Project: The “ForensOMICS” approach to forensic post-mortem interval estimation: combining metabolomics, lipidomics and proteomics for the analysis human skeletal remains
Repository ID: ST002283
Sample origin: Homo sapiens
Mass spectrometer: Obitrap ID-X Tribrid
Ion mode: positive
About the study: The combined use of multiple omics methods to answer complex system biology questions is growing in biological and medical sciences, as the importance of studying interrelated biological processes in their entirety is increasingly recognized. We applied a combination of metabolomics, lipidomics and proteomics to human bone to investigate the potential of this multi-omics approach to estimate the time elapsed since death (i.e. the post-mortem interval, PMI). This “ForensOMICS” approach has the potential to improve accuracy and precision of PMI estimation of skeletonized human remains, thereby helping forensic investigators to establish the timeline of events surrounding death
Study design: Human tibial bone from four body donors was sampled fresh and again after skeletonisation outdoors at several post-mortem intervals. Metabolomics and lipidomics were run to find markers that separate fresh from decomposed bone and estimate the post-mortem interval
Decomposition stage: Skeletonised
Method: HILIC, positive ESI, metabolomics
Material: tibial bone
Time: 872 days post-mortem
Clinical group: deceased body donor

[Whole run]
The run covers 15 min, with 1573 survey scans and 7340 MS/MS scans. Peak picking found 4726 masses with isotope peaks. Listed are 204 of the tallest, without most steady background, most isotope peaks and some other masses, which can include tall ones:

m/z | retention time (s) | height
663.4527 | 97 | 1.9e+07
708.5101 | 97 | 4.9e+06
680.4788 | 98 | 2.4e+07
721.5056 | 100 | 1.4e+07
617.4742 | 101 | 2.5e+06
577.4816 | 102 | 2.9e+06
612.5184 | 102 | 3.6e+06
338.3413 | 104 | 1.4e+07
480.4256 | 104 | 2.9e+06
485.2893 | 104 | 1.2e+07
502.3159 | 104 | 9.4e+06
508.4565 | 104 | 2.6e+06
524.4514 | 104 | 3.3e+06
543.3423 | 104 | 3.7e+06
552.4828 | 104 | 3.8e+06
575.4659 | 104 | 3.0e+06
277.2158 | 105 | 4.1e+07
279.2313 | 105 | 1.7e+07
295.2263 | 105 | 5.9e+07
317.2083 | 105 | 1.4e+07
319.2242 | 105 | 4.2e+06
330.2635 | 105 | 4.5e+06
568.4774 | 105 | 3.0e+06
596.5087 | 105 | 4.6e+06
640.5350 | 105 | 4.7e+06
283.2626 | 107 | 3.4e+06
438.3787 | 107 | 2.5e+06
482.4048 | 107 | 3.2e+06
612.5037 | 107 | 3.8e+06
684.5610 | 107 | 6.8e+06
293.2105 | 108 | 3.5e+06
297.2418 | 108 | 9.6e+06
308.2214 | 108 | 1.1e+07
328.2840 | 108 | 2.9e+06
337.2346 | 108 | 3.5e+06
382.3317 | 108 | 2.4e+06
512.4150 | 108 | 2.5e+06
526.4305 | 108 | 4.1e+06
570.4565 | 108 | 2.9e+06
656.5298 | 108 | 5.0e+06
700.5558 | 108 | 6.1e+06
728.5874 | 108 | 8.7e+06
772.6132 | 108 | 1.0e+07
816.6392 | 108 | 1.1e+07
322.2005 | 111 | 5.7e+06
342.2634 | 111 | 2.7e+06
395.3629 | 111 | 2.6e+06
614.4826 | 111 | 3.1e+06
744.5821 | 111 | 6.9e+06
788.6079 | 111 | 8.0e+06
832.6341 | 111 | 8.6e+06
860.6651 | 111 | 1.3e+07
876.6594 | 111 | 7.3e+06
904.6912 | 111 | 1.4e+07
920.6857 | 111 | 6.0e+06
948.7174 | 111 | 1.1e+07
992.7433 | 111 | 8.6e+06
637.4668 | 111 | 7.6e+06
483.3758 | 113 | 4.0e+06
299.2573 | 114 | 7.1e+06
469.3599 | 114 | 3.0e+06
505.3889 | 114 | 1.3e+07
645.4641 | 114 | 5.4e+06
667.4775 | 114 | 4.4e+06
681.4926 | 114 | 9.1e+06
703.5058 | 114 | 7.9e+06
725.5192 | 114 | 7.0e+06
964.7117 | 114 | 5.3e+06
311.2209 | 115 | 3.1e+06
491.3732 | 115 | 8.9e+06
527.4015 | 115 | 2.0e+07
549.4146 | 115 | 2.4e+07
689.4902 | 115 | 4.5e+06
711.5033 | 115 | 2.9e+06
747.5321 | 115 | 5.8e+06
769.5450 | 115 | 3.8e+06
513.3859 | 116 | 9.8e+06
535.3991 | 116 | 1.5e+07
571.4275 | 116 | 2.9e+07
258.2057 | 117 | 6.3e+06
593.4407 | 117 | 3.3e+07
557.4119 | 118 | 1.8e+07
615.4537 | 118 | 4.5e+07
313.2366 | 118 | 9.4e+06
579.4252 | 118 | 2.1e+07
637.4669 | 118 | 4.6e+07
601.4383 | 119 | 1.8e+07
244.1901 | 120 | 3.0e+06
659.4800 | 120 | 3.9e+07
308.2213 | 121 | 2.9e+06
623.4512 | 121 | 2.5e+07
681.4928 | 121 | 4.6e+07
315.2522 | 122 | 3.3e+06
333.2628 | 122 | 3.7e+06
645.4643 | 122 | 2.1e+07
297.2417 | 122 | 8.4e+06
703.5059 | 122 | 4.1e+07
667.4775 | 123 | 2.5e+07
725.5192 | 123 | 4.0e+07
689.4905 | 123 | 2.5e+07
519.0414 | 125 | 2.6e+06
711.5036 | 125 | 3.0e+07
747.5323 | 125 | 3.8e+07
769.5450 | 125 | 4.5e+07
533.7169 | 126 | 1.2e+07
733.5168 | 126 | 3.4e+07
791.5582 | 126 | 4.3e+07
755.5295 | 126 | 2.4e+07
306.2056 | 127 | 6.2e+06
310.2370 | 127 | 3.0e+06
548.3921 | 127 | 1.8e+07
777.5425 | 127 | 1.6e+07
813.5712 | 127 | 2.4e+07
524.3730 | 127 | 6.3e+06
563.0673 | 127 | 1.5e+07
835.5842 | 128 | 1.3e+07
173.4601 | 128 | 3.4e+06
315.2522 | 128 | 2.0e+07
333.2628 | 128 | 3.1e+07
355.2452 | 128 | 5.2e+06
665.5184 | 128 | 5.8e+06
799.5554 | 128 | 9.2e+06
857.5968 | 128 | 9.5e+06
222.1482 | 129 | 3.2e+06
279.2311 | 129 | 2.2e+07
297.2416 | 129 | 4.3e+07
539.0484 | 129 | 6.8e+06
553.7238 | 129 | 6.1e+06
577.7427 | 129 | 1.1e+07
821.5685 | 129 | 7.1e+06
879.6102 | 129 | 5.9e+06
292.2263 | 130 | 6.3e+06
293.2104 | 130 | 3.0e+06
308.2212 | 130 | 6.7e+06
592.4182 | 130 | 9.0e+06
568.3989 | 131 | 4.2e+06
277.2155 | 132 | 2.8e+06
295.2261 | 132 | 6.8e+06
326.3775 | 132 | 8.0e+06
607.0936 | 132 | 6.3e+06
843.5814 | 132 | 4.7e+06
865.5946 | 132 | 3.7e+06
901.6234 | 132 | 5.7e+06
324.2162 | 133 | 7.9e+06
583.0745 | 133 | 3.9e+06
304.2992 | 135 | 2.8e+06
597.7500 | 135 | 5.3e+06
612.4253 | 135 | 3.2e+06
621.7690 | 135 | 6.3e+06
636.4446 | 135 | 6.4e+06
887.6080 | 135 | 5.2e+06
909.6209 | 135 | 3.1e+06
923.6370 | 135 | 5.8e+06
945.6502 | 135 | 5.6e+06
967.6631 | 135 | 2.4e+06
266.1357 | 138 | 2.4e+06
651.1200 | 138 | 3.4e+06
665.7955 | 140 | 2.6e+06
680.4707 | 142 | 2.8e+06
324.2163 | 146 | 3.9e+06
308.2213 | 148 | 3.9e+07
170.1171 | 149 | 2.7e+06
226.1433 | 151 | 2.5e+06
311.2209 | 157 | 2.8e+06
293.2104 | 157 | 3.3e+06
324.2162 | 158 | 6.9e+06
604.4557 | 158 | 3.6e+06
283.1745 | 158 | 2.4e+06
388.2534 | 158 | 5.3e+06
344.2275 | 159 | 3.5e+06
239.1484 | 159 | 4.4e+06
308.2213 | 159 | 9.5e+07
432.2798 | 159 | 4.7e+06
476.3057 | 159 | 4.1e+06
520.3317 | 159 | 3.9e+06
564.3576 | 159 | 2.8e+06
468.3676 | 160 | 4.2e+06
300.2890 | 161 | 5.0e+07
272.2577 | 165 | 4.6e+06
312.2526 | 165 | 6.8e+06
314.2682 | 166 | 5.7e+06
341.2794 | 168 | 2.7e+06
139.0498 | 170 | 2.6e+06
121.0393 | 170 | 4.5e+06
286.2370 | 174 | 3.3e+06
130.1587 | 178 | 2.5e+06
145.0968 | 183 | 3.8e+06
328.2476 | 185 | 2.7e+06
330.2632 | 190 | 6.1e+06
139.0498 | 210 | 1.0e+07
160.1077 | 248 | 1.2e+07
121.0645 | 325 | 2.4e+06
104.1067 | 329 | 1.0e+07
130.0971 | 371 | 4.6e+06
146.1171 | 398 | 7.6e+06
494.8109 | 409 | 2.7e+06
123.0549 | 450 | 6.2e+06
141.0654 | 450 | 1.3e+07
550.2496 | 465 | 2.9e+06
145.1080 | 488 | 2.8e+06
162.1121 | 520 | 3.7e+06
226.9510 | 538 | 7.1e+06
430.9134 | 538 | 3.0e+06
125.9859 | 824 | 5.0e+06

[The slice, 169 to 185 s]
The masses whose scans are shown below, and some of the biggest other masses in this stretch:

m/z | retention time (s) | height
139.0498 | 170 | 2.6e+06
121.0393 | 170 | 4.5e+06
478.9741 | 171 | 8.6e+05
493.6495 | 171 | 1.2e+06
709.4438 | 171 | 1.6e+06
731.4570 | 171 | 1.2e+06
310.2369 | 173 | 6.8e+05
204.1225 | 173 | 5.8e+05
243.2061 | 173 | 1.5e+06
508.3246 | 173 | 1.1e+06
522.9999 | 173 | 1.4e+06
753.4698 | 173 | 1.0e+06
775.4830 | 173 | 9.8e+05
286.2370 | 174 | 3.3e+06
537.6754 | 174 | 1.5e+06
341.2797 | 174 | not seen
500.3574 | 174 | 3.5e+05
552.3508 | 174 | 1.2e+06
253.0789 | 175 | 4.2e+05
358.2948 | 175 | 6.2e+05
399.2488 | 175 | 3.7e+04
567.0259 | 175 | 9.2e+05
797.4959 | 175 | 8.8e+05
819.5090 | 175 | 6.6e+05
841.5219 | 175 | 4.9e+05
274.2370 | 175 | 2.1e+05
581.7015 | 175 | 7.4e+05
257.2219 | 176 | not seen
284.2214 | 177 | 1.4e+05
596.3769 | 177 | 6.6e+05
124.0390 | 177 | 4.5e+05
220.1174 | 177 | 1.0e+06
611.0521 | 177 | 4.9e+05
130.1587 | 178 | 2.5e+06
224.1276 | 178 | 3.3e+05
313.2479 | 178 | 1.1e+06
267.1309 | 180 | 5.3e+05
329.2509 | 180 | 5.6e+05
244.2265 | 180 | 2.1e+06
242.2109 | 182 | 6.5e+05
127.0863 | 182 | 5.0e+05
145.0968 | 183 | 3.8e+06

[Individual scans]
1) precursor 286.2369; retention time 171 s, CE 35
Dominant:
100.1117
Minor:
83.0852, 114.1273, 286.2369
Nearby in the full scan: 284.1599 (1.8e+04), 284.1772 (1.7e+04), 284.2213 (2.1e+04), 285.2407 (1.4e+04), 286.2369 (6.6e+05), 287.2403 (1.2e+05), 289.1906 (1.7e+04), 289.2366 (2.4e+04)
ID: Ion formula C16H32NO3+; adduct and structure open.
Peak assignments: m/z 100.1117 C6H14N+ | m/z 114.1273 C7H16N+ | m/z 286.2369 C16H32NO3+ precursor

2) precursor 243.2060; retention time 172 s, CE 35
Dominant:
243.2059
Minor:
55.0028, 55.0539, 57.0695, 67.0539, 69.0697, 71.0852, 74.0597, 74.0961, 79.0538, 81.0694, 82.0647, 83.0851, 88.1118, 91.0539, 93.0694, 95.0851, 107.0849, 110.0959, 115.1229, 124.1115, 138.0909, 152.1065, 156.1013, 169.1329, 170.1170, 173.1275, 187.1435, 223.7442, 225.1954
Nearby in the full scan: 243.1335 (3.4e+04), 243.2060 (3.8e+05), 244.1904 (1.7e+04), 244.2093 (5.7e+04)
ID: Ion C13H27N2O2+, likely [M+H]+ of C13H26N2O2; structure open.
Peak assignments: m/z 55.0539 C4H7+ | m/z 57.0695 C4H9+ | m/z 67.0539 C5H7+ | m/z 69.0697 C5H9+ | m/z 71.0852 C5H11+ | m/z 74.0597 C3H8NO+ | m/z 74.0961 C4H12N+ | m/z 79.0538 C6H7+ | m/z 81.0694 C6H9+ | m/z 82.0647 C5H8N+ | m/z 83.0851 C6H11+ | m/z 88.1118 C5H14N+ | m/z 91.0539 C7H7+ | m/z 93.0694 C7H9+ | m/z 95.0851 C7H11+ | m/z 107.0849 C8H11+ | m/z 110.0959 C7H12N+ | m/z 115.1229 C6H15N2+ | m/z 124.1115 C8H14N+ | m/z 156.1013 C8H14NO2+ (C5H13N lost) | m/z 169.1329 C9H17N2O+ (C4H10O lost) | m/z 170.1170 C9H16NO2+ (C4H11N lost) | m/z 173.1275 C8H17N2O2+ (C5H10 lost) | m/z 187.1435 C9H19N2O2+ (C4H8 lost) | m/z 225.1954 C13H25N2O+ (H2O lost) | m/z 243.2059 C13H27N2O2+ precursor

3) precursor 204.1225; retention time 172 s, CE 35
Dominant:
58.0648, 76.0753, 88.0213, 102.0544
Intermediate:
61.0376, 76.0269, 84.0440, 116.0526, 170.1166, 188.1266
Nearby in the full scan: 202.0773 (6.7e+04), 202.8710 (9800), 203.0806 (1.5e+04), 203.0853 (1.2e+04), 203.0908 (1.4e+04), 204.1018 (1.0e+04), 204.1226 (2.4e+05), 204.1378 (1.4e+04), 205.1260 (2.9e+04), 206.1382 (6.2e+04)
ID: Ion formula C9H18NO4+; adduct and structure open.
Peak assignments: m/z 58.0648 C3H8N+ | m/z 76.0753 C3H10NO+ | m/z 84.0440 C4H6NO+ | m/z 102.0544 C4H8NO2+

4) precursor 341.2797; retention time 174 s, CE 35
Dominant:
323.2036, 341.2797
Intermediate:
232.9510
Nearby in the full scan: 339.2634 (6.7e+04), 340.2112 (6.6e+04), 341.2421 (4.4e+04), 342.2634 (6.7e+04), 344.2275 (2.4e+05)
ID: Ion formula C19H37N2O3+; adduct and structure open. This scan alone may not settle the call.

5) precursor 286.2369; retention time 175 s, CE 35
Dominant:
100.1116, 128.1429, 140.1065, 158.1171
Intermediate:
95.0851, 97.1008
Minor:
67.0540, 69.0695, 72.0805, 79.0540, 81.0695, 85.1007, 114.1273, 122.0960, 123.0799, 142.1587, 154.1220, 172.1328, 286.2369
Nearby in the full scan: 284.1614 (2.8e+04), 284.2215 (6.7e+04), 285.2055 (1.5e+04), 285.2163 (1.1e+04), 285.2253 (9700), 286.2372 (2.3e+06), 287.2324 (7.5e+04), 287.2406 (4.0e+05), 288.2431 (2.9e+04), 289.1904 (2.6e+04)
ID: Ion C16H32NO3+, likely [M+H]+ of C16H31NO3; structure open.
Peak assignments: m/z 69.0695 C5H9+ | m/z 95.0851 C7H11+ | m/z 97.1008 C7H13+ | m/z 100.1116 C6H14N+ | m/z 114.1273 C7H16N+ | m/z 122.0960 C8H12N+ | m/z 123.0799 C8H11O+ | m/z 128.1429 C8H18N+ | m/z 140.1065 C8H14NO+ | m/z 154.1220 C9H16NO+ | m/z 158.1171 C8H16NO2+ | m/z 172.1328 C9H18NO2+ | m/z 286.2369 C16H32NO3+ precursor

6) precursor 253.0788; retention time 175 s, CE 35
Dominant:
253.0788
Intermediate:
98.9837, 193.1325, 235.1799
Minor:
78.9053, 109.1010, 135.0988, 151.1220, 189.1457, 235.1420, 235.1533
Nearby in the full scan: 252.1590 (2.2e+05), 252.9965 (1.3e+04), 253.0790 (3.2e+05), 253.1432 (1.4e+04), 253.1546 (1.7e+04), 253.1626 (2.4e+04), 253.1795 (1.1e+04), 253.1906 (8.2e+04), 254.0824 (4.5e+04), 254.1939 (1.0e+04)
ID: Ion formula C9H14N2NaO5+; adduct and structure open. This ion alone may not settle the call.

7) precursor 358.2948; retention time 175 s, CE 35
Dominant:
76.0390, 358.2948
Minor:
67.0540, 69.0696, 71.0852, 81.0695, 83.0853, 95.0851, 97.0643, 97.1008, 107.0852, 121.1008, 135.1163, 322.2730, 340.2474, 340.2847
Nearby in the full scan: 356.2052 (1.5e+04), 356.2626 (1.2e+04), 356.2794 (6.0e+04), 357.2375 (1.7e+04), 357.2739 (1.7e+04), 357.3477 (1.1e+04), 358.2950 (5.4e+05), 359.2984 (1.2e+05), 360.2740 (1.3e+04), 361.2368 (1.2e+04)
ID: Tentative composition C20H40NO4+. Class: Carboxylic acids and derivatives.
Peak assignments: m/z 69.0696 C5H9+ | m/z 76.0390 C2H6NO2+ | m/z 81.0695 C6H9+ | m/z 83.0853 C6H11+ | m/z 95.0851 C7H11+ | m/z 97.1008 C7H13+ | m/z 135.1163 C10H15+ | m/z 358.2948 C20H40NO4+ precursor

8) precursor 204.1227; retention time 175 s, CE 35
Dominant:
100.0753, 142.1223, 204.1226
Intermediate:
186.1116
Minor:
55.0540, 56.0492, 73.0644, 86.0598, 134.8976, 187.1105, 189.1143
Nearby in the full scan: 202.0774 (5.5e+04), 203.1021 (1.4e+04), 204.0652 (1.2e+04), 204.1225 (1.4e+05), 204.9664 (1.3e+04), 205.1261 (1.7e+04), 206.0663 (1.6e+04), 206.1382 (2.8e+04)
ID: Ion formula C9H18NO4+; adduct and structure open.
Peak assignments: m/z 55.0540 C4H7+ | m/z 56.0492 C3H6N+ | m/z 73.0644 C4H9O+ | m/z 86.0598 C4H8NO+ | m/z 100.0753 C5H10NO+ | m/z 142.1223 C8H16NO+ (CH2O3 lost) | m/z 186.1116 C9H16NO3+ (H2O lost) | m/z 204.1226 C9H18NO4+ precursor

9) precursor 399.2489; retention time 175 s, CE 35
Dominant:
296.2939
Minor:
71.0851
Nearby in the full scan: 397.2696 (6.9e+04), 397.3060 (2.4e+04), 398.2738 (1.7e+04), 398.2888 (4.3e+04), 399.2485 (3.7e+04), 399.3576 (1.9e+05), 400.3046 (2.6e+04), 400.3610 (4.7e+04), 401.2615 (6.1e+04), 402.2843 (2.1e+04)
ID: Tentative formulas, best first: C21H39N2OS2+ 0.30. The spectrum may be mixed.

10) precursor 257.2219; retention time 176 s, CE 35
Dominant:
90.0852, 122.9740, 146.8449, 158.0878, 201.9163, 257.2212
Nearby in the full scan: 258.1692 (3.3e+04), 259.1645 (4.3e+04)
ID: Tentative composition C14H29N2O2+. This scan alone may not settle the call. Some main peaks are unassigned, so the spectrum may be mixed.

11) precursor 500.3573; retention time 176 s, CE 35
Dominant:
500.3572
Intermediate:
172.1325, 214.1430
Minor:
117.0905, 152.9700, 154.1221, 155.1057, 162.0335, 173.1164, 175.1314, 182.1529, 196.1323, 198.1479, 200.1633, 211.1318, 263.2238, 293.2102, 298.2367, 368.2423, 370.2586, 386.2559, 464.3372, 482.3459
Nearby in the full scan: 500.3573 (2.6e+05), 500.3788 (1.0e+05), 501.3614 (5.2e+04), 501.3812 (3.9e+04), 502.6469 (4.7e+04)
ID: Tentative composition C27H50NO7+.
Peak assignments: m/z 117.0905 C6H13O2+ | m/z 154.1221 C9H16NO+ | m/z 155.1057 C9H15O2+ | m/z 172.1325 C9H18NO2+ | m/z 173.1164 C9H17O3+ | m/z 175.1314 C9H19O3+ | m/z 182.1529 C11H20NO+ | m/z 196.1323 C11H18NO2+ | m/z 198.1479 C11H20NO2+ | m/z 200.1633 C11H22NO2+ | m/z 211.1318 C12H19O3+ | m/z 214.1430 C11H20NO3+ | m/z 263.2238 C17H29NO+• | m/z 293.2102 C18H29O3+ | m/z 298.2367 C17H32NO3+ | m/z 368.2423 C20H34NO5+ | m/z 370.2586 C20H36NO5+ | m/z 482.3459 C27H48NO6+ (H2O lost) | m/z 500.3572 C27H50NO7+ precursor

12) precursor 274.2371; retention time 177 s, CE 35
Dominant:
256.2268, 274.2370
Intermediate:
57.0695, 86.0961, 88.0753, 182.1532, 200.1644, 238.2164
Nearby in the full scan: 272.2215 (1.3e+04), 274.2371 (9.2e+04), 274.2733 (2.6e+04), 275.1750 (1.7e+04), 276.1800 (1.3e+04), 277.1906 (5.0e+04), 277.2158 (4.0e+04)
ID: Ion formula C15H32NO3+; adduct and structure open.
Peak assignments: m/z 57.0695 C4H9+ | m/z 86.0961 C5H12N+ | m/z 88.0753 C4H10NO+ | m/z 200.1644 C11H22NO2+ (C4H10O lost) | m/z 238.2164 C15H28NO+ (2 H2O lost) | m/z 256.2268 C15H30NO2+ (H2O lost) | m/z 274.2370 C15H32NO3+ precursor

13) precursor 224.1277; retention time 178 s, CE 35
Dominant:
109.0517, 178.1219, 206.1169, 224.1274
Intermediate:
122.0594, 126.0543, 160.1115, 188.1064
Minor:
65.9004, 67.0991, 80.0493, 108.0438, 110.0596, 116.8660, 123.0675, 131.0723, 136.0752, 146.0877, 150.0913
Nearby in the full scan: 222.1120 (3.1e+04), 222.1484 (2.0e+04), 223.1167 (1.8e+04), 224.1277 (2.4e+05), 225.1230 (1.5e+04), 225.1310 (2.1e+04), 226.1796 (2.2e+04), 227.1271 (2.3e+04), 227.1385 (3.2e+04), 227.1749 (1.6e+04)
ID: Ion formula C12H18NO3+; adduct and structure open.
Peak assignments: m/z 108.0438 C6H6NO+ | m/z 109.0517 C6H7NO+• | m/z 110.0596 C6H8NO+ | m/z 122.0594 C7H8NO+ | m/z 126.0543 C6H8NO2+ (C6H10O lost) | m/z 136.0752 C8H10NO+ (C4H8O2 lost) | m/z 160.1115 C11H14N+ (CH2O2 + H2O lost) | m/z 178.1219 C11H16NO+ (CH2O2 lost) | m/z 188.1064 C12H14NO+ (2 H2O lost) | m/z 206.1169 C12H16NO2+ (H2O lost) | m/z 224.1274 C12H18NO3+ precursor

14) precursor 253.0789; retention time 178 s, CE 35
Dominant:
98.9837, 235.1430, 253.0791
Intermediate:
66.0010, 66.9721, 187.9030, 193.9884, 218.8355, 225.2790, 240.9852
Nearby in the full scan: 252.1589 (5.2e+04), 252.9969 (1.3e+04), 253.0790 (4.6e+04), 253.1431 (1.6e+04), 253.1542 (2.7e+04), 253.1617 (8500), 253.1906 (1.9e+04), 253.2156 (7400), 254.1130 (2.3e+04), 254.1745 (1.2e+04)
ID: Ion formula C9H14N2NaO5+; adduct and structure open. This ion alone may not settle the call. The spectrum may be mixed.

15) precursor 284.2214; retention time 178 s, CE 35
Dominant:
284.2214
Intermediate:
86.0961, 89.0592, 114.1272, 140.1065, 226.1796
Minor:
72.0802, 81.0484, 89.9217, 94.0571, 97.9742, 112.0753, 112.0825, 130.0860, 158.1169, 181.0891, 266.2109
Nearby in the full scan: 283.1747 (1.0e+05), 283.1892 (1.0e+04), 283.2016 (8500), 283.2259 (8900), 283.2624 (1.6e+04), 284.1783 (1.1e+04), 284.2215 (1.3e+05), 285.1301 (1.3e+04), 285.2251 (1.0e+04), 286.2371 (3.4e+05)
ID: Ion formula C16H30NO3+; adduct and structure open.
Peak assignments: m/z 72.0802 C4H10N+ | m/z 86.0961 C5H12N+ | m/z 112.0753 C6H10NO+ | m/z 114.1272 C7H16N+ | m/z 130.0860 C6H12NO2+ | m/z 140.1065 C8H14NO+ | m/z 158.1169 C8H16NO2+ | m/z 226.1796 C13H24NO2+ (C3H6O lost) | m/z 266.2109 C16H28NO2+ (H2O lost) | m/z 284.2214 C16H30NO3+ precursor

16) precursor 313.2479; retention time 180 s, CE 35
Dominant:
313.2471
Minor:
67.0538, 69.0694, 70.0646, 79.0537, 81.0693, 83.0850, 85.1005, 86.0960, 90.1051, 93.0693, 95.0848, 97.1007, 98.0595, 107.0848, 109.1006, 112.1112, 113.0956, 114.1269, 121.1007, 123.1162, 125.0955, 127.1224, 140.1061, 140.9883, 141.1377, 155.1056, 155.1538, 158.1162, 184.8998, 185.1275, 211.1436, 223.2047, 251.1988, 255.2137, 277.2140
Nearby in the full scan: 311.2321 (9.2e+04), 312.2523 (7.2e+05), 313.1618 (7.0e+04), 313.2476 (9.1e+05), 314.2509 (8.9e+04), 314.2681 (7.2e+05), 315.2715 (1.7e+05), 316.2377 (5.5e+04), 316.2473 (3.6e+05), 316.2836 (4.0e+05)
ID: Ion formula C17H33N2O3+; adduct and structure open.
Peak assignments: m/z 67.0538 C5H7+ | m/z 69.0694 C5H9+ | m/z 70.0646 C4H8N+ | m/z 79.0537 C6H7+ | m/z 81.0693 C6H9+ | m/z 83.0850 C6H11+ | m/z 85.1005 C6H13+ | m/z 86.0960 C5H12N+ | m/z 93.0693 C7H9+ | m/z 95.0848 C7H11+ | m/z 97.1007 C7H13+ | m/z 98.0595 C5H8NO+ | m/z 107.0848 C8H11+ | m/z 109.1006 C8H13+ | m/z 112.1112 C7H14N+ | m/z 113.0956 C7H13O+ | m/z 114.1269 C7H16N+ | m/z 121.1007 C9H13+ | m/z 123.1162 C9H15+ | m/z 125.0955 C8H13O+ | m/z 127.1224 C7H15N2+ | m/z 140.1061 C8H14NO+ | m/z 141.1377 C8H17N2+ | m/z 155.1056 C9H15O2+ | m/z 155.1538 C9H19N2+ | m/z 158.1162 C8H16NO2+ | m/z 185.1275 C9H17N2O2+ | m/z 211.1436 C11H19N2O2+ | m/z 223.2047 C15H27O+ (C2H6N2O2 lost) | m/z 251.1988 C16H27O2+ (CH6N2O lost) | m/z 313.2471 C17H33N2O3+ precursor

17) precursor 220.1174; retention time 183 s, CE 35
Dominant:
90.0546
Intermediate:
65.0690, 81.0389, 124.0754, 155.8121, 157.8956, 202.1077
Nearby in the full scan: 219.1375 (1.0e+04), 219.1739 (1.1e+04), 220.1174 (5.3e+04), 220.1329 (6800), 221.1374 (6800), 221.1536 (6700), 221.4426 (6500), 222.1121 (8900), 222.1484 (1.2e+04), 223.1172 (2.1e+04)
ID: [M+H]+ of C9H17NO5; best candidate, uncertain: pantothenic acid, CC(C)(CO)C(O)C(=O)NCCC(=O)O.
Peak assignments: m/z 90.0546 C3H8NO2+ | m/z 124.0754 C7H10NO+
Possible structures for C9H17NO5 [M+H]+ (probability): 0.61 pantothenic acid, CC(C)(CO)C(O)C(=O)NCCC(=O)O | 0.03 COC(=O)CNC(=O)C(O)C(C)(C)CO | 0.36 something else

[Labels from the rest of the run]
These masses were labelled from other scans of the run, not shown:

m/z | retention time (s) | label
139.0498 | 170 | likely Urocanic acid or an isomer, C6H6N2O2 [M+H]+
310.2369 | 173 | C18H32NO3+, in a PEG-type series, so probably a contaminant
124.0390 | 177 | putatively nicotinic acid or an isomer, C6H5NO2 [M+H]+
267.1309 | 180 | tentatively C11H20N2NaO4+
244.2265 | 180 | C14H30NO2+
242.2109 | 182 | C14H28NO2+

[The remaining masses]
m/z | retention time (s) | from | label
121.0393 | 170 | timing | probably [M+H-H2O]+ of the molecule that gives 139.0498 (likely Urocanic acid or an isomer)
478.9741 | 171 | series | probably an ethoxylated polymer, in a series 44.026 Da apart in neutral mass
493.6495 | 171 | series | probably an ethoxylated polymer, in a series 44.026 Da apart in neutral mass
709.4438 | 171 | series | probably an ethoxylated polymer, in a series 44.026 Da apart in neutral mass
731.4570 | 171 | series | probably an ethoxylated polymer, in a series 44.026 Da apart in neutral mass
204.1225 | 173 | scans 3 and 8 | C9H18NO4+
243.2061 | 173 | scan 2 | probably C13H26N2O2 [M+H]+
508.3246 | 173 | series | probably an ethoxylated polymer, in a series 44.026 Da apart in neutral mass
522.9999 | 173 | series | probably an ethoxylated polymer, in a series 44.026 Da apart in neutral mass
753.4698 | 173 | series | probably an ethoxylated polymer, in a series 44.026 Da apart in neutral mass
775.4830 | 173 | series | probably an ethoxylated polymer, in a series 44.026 Da apart in neutral mass
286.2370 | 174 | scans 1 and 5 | probably C16H31NO3 [M+H]+
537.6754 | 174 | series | probably an ethoxylated polymer, in a series 44.026 Da apart in neutral mass
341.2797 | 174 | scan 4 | probably C19H37N2O3+ (not in the survey scan, so doubtful)
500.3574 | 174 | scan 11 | tentatively C27H50NO7+
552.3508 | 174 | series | probably an ethoxylated polymer, in a series 44.026 Da apart in neutral mass
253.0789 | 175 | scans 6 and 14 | probably C9H14N2NaO5+
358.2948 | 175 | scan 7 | tentatively C20H40NO4+
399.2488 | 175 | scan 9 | no label
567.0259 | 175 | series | probably an ethoxylated polymer, in a series 44.026 Da apart in neutral mass
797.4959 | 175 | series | probably an ethoxylated polymer, in a series 44.026 Da apart in neutral mass
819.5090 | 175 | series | probably an ethoxylated polymer, in a series 44.026 Da apart in neutral mass
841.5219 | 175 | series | probably an ethoxylated polymer, in a series 44.026 Da apart in neutral mass
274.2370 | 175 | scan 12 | C15H32NO3+
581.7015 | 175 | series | probably an ethoxylated polymer, in a series 44.026 Da apart in neutral mass
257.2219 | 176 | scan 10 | tentatively C14H29N2O2+ (the spectrum may be mixed) (not in the survey scan, so doubtful)
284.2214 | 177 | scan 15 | C16H30NO3+
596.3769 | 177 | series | probably an ethoxylated polymer, in a series 44.026 Da apart in neutral mass
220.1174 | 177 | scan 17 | tentatively pantothenic acid, C9H17NO5 [M+H]+
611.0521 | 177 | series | probably an ethoxylated polymer, in a series 44.026 Da apart in neutral mass
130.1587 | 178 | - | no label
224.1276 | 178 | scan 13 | C12H18NO3+
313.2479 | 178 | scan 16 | C17H33N2O3+
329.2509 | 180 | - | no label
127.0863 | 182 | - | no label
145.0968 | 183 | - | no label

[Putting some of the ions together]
- At 170 s, 2 masses probably come from one molecule, likely Urocanic acid or an isomer (C6H6N2O2): 139.0498 [M+H]+ and 121.0393 [M+H-H2O]+.